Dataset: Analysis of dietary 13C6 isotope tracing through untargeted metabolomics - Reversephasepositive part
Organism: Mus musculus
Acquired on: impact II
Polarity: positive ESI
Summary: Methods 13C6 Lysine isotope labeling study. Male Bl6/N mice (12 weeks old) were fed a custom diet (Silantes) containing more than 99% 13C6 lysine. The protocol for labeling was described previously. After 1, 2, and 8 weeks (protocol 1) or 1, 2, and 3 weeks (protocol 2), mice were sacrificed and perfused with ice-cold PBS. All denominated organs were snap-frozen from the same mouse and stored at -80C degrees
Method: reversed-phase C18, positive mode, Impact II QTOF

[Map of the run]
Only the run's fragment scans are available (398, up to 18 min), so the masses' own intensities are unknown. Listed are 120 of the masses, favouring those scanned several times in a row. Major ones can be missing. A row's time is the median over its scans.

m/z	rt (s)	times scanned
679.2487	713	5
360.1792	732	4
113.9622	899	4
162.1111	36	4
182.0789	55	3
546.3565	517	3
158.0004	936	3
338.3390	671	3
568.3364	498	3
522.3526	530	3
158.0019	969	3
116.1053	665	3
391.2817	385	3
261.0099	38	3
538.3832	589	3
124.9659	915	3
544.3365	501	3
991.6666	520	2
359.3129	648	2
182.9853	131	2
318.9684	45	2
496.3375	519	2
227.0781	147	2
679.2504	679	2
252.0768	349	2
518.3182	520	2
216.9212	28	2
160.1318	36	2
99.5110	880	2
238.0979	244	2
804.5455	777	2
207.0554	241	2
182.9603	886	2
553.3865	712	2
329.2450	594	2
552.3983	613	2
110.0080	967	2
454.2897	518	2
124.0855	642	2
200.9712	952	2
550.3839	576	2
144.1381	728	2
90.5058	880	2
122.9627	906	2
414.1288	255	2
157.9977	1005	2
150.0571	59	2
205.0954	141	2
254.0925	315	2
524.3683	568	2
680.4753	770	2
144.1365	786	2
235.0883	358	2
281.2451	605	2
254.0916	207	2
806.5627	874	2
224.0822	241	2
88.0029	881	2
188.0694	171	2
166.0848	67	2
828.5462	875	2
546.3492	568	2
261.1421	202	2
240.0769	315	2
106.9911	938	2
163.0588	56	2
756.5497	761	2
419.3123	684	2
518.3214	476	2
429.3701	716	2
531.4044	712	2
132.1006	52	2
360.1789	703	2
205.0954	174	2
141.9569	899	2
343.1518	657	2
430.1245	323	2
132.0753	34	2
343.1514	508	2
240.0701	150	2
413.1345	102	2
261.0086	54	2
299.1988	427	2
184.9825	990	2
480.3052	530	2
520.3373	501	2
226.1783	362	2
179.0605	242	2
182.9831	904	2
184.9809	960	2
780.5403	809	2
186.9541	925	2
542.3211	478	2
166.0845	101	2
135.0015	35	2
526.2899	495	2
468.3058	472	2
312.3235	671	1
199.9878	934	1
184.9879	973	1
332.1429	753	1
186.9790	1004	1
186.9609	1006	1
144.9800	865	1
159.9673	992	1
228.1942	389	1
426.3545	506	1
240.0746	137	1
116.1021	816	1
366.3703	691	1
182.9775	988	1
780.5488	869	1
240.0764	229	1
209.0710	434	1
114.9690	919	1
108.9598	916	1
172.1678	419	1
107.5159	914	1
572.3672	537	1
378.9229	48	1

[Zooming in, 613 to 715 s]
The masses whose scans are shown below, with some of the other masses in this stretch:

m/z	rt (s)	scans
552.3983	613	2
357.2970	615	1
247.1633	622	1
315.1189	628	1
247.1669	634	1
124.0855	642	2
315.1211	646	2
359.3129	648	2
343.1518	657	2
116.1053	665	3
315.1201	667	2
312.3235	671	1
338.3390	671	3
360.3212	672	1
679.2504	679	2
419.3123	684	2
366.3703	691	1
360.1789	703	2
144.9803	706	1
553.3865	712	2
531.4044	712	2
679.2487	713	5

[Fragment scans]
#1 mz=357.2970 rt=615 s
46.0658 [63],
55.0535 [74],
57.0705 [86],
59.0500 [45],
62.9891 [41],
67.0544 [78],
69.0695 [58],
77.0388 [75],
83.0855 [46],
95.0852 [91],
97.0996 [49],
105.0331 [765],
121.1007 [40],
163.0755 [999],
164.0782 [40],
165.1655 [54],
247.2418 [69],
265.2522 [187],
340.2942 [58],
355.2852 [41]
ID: The ion is C21H41O4+.

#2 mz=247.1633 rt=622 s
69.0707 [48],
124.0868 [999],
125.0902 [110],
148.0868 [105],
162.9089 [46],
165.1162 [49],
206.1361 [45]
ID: Tentative composition C12H19N6+.
Annotated peaks:
m/z 69.0707 C5H9+
m/z 124.0868 C6H10N3+
m/z 148.0868 C8H10N3+ (loss of C4H9N3)

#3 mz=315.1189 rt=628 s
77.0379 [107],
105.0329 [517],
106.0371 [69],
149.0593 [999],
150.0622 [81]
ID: Likely Diethylene glycol dibenzoate, O=C(OCCOCCOC(=O)c1ccccc1)c1ccccc1 or a close isomer (C18H18O5, [M+H]+).
Annotated peaks:
m/z 77.0379 C6H5+
m/z 105.0329 C7H5O+
m/z 149.0593 C9H9O2+
Structure candidates for C18H18O5 [M+H]+, most likely first:
Diethylene glycol dibenzoate, O=C(OCCOCCOC(=O)c1ccccc1)c1ccccc1: 49%
none of these: 51%

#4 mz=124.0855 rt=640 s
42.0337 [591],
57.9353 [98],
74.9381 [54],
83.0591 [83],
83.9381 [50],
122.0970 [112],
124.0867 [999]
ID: C6H10N3+; most likely C6H9N3 as [M+H]+. No structure assigned. This scan alone may not settle the call.
Annotated peaks:
m/z 42.0337 C2H4N+ (loss of C4H6N2)
m/z 124.0867 precursor
Structure candidates for C6H9N3 [M+H]+, most likely first:
2,4,6-trimethyl-1,3,5-triazine, Cc1nc(C)nc(C)n1: 17%
3,3'-Iminobispropanenitrile, N#CCCNCCC#N: 3%
none of these: 80%

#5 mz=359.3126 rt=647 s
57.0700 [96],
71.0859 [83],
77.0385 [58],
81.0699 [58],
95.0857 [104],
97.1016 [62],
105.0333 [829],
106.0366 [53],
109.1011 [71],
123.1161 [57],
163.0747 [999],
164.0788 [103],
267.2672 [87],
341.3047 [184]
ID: The ion is C21H43O4+.

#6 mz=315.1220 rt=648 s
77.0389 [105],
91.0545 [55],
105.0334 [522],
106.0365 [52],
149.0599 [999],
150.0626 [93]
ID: Likely Diethylene glycol dibenzoate, O=C(OCCOCCOC(=O)c1ccccc1)c1ccccc1 or a close isomer (C18H18O5, [M+H]+).
Annotated peaks:
m/z 77.0389 C6H5+
m/z 91.0545 C7H7+
m/z 105.0334 C7H5O+
m/z 149.0599 C9H9O2+
Structure candidates for C18H18O5 [M+H]+, most likely first:
Diethylene glycol dibenzoate, O=C(OCCOCCOC(=O)c1ccccc1)c1ccccc1: 49%
none of these: 51%

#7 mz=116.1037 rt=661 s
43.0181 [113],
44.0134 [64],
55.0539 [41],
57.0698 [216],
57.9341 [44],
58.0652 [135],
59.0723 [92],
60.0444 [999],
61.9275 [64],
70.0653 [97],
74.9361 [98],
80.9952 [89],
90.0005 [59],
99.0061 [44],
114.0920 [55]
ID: No annotation.

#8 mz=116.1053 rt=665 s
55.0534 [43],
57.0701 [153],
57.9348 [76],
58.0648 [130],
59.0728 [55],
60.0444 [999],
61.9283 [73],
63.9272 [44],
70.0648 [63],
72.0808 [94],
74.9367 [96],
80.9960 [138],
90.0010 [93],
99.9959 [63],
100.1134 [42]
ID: Tentative composition C6H14NO+.
Annotated peaks:
m/z 55.0534 C4H7+ (loss of C2H7NO)
m/z 57.0701 C4H9+ (loss of C2H5NO)
m/z 58.0648 C3H8N+ (loss of C3H6O)
m/z 60.0444 C2H6NO+ (loss of C4H8)
m/z 70.0648 C4H8N+ (loss of C2H6O)
m/z 72.0808 C4H10N+ (loss of C2H4O)
Structure candidates for C6H13NO [M+H]+, most likely first:
N-(2-Methylpropyl)acetamide, CC(=O)NCC(C)C: 11%
none of these: 89%

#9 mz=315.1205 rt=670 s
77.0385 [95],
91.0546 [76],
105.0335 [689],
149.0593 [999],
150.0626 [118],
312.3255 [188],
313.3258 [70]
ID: Likely Diethylene glycol dibenzoate, O=C(OCCOCCOC(=O)c1ccccc1)c1ccccc1 or a close isomer (C18H18O5, [M+H]+).
Annotated peaks:
m/z 77.0385 C6H5+
m/z 91.0546 C7H7+
m/z 105.0335 C7H5O+
m/z 149.0593 C9H9O2+
Structure candidates for C18H18O5 [M+H]+, most likely first:
Diethylene glycol dibenzoate, O=C(OCCOCCOC(=O)c1ccccc1)c1ccccc1: 48%
none of these: 52%

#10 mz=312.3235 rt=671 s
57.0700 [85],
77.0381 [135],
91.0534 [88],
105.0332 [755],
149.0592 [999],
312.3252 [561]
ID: Tentative composition C20H42NO+. The call may need more than this one scan.

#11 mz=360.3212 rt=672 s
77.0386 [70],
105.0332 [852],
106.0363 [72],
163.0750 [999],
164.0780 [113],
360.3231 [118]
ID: The ion is C22H43NNaO+. Another ion of the same compound would help confirm this. Much of the strong signal is not assigned to this ion.

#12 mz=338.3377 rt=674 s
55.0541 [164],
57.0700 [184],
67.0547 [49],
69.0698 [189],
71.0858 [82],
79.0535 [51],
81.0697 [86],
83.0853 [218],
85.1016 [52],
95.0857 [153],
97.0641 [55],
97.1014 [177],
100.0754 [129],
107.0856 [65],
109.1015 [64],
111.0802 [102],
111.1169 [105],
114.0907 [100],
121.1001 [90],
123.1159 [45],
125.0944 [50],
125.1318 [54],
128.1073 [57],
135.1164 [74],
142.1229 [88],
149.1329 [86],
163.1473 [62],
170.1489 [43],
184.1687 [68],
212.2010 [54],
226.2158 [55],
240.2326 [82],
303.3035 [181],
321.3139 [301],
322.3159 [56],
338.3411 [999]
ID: C22H44NO+; most likely C22H43NO as [M+H]+. No structure assigned.
Annotated peaks:
m/z 55.0541 C4H7+
m/z 57.0700 C4H9+
m/z 67.0547 C5H7+
m/z 69.0698 C5H9+
m/z 71.0858 C5H11+
m/z 79.0535 C6H7+
m/z 81.0697 C6H9+
m/z 83.0853 C6H11+
m/z 85.1016 C6H13+
m/z 95.0857 C7H11+
m/z 97.0641 C6H9O+
m/z 97.1014 C7H13+
m/z 100.0754 C5H10NO+
m/z 107.0856 C8H11+
m/z 109.1015 C8H13+
m/z 111.0802 C7H11O+
m/z 111.1169 C8H15+
m/z 114.0907 C6H12NO+
m/z 121.1001 C9H13+
m/z 123.1159 C9H15+
m/z 125.1318 C9H17+
m/z 128.1073 C7H14NO+
m/z 135.1164 C10H15+
m/z 142.1229 C8H16NO+
m/z 149.1329 C11H17+
m/z 163.1473 C12H19+
m/z 184.1687 C11H22NO+
m/z 212.2010 C13H26NO+
m/z 226.2158 C14H28NO+
m/z 240.2326 C15H30NO+ (loss of C7H14)
m/z 303.3035 C22H39+ (loss of H2O + NH3)
m/z 321.3139 C22H41O+ (loss of NH3)
m/z 338.3411 precursor

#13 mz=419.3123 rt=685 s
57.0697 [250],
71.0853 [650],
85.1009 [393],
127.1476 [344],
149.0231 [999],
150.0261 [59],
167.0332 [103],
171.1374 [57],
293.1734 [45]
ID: Likely Diisononyl phthalate, CC(C)CCCCCCOC(=O)c1ccccc1C(=O)OCCCCCCC(C)C or a close isomer (C26H42O4, [M+H]+).
Annotated peaks:
m/z 57.0697 C4H9+
m/z 71.0853 C5H11+
m/z 85.1009 C6H13+
m/z 127.1476 C9H19+
m/z 149.0231 C8H5O3+
m/z 167.0332 C8H7O4+
m/z 171.1374 C10H19O2+
m/z 293.1734 C17H25O4+

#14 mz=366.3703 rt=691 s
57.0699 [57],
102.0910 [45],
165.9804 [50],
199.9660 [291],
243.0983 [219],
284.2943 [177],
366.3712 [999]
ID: Tentative composition C24H48NO+.

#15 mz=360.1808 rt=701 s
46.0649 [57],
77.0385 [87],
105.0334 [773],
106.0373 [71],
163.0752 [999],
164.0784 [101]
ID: Likely Di(propylene glycol) dibenzoate, CC(COCC(C)OC(=O)c1ccccc1)OC(=O)c1ccccc1 or a close isomer (C20H22O5, [M+NH4]+).
Annotated peaks:
m/z 77.0385 C6H5+
m/z 105.0334 C7H5O+
m/z 163.0752 C10H11O2+
Structure candidates for C20H22O5 [M+NH4]+, most likely first:
Di(propylene glycol) dibenzoate, CC(COCC(C)OC(=O)c1ccccc1)OC(=O)c1ccccc1: 36%
2-(2-benzoyloxypropoxy)propyl benzoate, CC(COC(=O)c1ccccc1)OCC(C)OC(=O)c1ccccc1: 14%
2-(1-benzoyloxypropan-2-yloxy)propyl benzoate, CC(COC(=O)c1ccccc1)OC(C)COC(=O)c1ccccc1: 6%
3-(3-benzoyloxypropoxy)propyl benzoate, O=C(OCCCOCCCOC(=O)c1ccccc1)c1ccccc1: 4%
none of these: 40%

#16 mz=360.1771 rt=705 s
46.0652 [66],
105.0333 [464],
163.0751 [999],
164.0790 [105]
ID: Likely Di(propylene glycol) dibenzoate, CC(COCC(C)OC(=O)c1ccccc1)OC(=O)c1ccccc1 or a close isomer (C20H22O5, [M+NH4]+).
Annotated peaks:
m/z 105.0333 C7H5O+
m/z 163.0751 C10H11O2+
Structure candidates for C20H22O5 [M+NH4]+, most likely first:
Di(propylene glycol) dibenzoate, CC(COCC(C)OC(=O)c1ccccc1)OC(=O)c1ccccc1: 36%
2-(2-benzoyloxypropoxy)propyl benzoate, CC(COC(=O)c1ccccc1)OCC(C)OC(=O)c1ccccc1: 14%
2-(1-benzoyloxypropan-2-yloxy)propyl benzoate, CC(COC(=O)c1ccccc1)OC(C)COC(=O)c1ccccc1: 6%
3-(3-benzoyloxypropoxy)propyl benzoate, O=C(OCCCOCCCOC(=O)c1ccccc1)c1ccccc1: 4%
none of these: 40%

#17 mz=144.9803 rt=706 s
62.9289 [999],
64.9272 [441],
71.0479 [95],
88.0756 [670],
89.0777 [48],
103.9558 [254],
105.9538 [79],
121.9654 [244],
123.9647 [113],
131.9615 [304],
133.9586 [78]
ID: Likely inorganic or metal-containing ion.

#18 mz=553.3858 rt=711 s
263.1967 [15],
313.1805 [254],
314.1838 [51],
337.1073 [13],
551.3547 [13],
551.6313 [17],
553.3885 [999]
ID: C30H58NaO5S+; most likely C30H58O5S as [M+Na]+. No structure assigned.
Annotated peaks:
m/z 263.1967 C15H28NaO2+
m/z 313.1805 C15H30NaO3S+
m/z 553.3885 precursor
Structure candidates for C30H58O5S [M+Na]+, most likely first:
Didodecyl 3,3'-sulphinylbispropionate, CCCCCCCCCCCCOC(=O)CC[S+]([O-])CCC(=O)OCCCCCCCCCCCC: 37%
none of these: 63%

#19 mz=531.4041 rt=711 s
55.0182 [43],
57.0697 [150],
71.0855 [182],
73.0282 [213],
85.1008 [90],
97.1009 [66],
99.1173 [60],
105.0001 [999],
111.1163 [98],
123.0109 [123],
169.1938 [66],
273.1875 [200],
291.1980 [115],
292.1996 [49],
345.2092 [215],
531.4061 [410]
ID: Elutes with scan 18, and together they fit one molecule, C30H58O5S, as [M+Na]+ there and [M+H]+ here. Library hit: CCCCCCCCCCCCOC(=O)CCSCCC(=O)OCCCCCCC(O)CCCCC; C30H58O5S; [M+H]+. Branching and double-bond position are not determined by this spectrum.
Annotated peaks:
m/z 71.0855 C5H11+
m/z 73.0282 C3H5O2+
m/z 85.1008 C6H13+
m/z 97.1009 C7H13+
m/z 99.1173 C7H15+
m/z 105.0001 C3H5O2S+
m/z 111.1163 C8H15+
m/z 123.0109 C3H7O3S+
m/z 169.1938 C12H25+
m/z 273.1875 C15H29O2S+
m/z 291.1980 C15H31O3S+
m/z 345.2092 C18H33O4S+
m/z 531.4061 precursor

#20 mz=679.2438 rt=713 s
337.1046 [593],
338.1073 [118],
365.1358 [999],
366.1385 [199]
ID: Ranked ion formulas (unconfirmed): C28H44N2O15P+, score 0.88; C33H40N2NaO12+, score 0.10.

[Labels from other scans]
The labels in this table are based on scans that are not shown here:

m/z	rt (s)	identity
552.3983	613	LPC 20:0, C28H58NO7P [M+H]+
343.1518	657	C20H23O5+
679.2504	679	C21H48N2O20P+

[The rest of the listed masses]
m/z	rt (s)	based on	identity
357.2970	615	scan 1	probably C21H41O4+
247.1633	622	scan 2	tentatively C12H19N6+
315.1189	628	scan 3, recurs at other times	likely Diethylene glycol dibenzoate or an isomer, C18H18O5 [M+H]+, usually a lab contaminant (perhaps background, or a peak's tail)
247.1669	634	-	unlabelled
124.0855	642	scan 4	probably C6H9N3 [M+H]+
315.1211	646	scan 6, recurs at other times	likely Diethylene glycol dibenzoate or an isomer, C18H18O5 [M+H]+, usually a lab contaminant (perhaps background, or a peak's tail)
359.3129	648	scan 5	probably C21H43O4+
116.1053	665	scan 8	tentatively C6H14NO+
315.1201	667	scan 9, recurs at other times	likely Diethylene glycol dibenzoate or an isomer, C18H18O5 [M+H]+, usually a lab contaminant (perhaps background, or a peak's tail)
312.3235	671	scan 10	tentatively C20H42NO+
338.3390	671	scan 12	probably C22H43NO [M+H]+
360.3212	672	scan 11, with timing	probably [M+Na]+ of the molecule that gives 338.3390 (C22H43NO)
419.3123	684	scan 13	likely Diisononyl phthalate or an isomer, C26H42O4 [M+H]+, usually a lab contaminant
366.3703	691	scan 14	tentatively C24H48NO+
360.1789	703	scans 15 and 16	likely Di(propylene glycol) dibenzoate or an isomer, C20H22O5 [M+NH4]+, usually a lab contaminant
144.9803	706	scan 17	probably an inorganic or metal-containing ion
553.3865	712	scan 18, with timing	probably [M+Na]+ of the molecule that gives 531.4044 (putatively CCCCCCCCCCCCOC(=O)CCSCCC(=O)OCCCCCCC(O)CCCCC or an isomer), usually a lab contaminant
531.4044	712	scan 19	putatively CCCCCCCCCCCCOC(=O)CCSCCC(=O)OCCCCCCC(O)CCCCC or an isomer, C30H58O5S [M+H]+, usually a lab contaminant
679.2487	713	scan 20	unlabelled

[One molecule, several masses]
- At 671 s, 2 masses probably come from one molecule, C22H43NO: 338.3390 [M+H]+ and 360.3212 [M+Na]+.
- At 712 s, 2 masses probably come from one molecule, putatively CCCCCCCCCCCCOC(=O)CCSCCC(=O)OCCCCCCC(O)CCCCC or an isomer (C30H58O5S), usually a lab contaminant: 531.4044 [M+H]+ and 553.3865 [M+Na]+.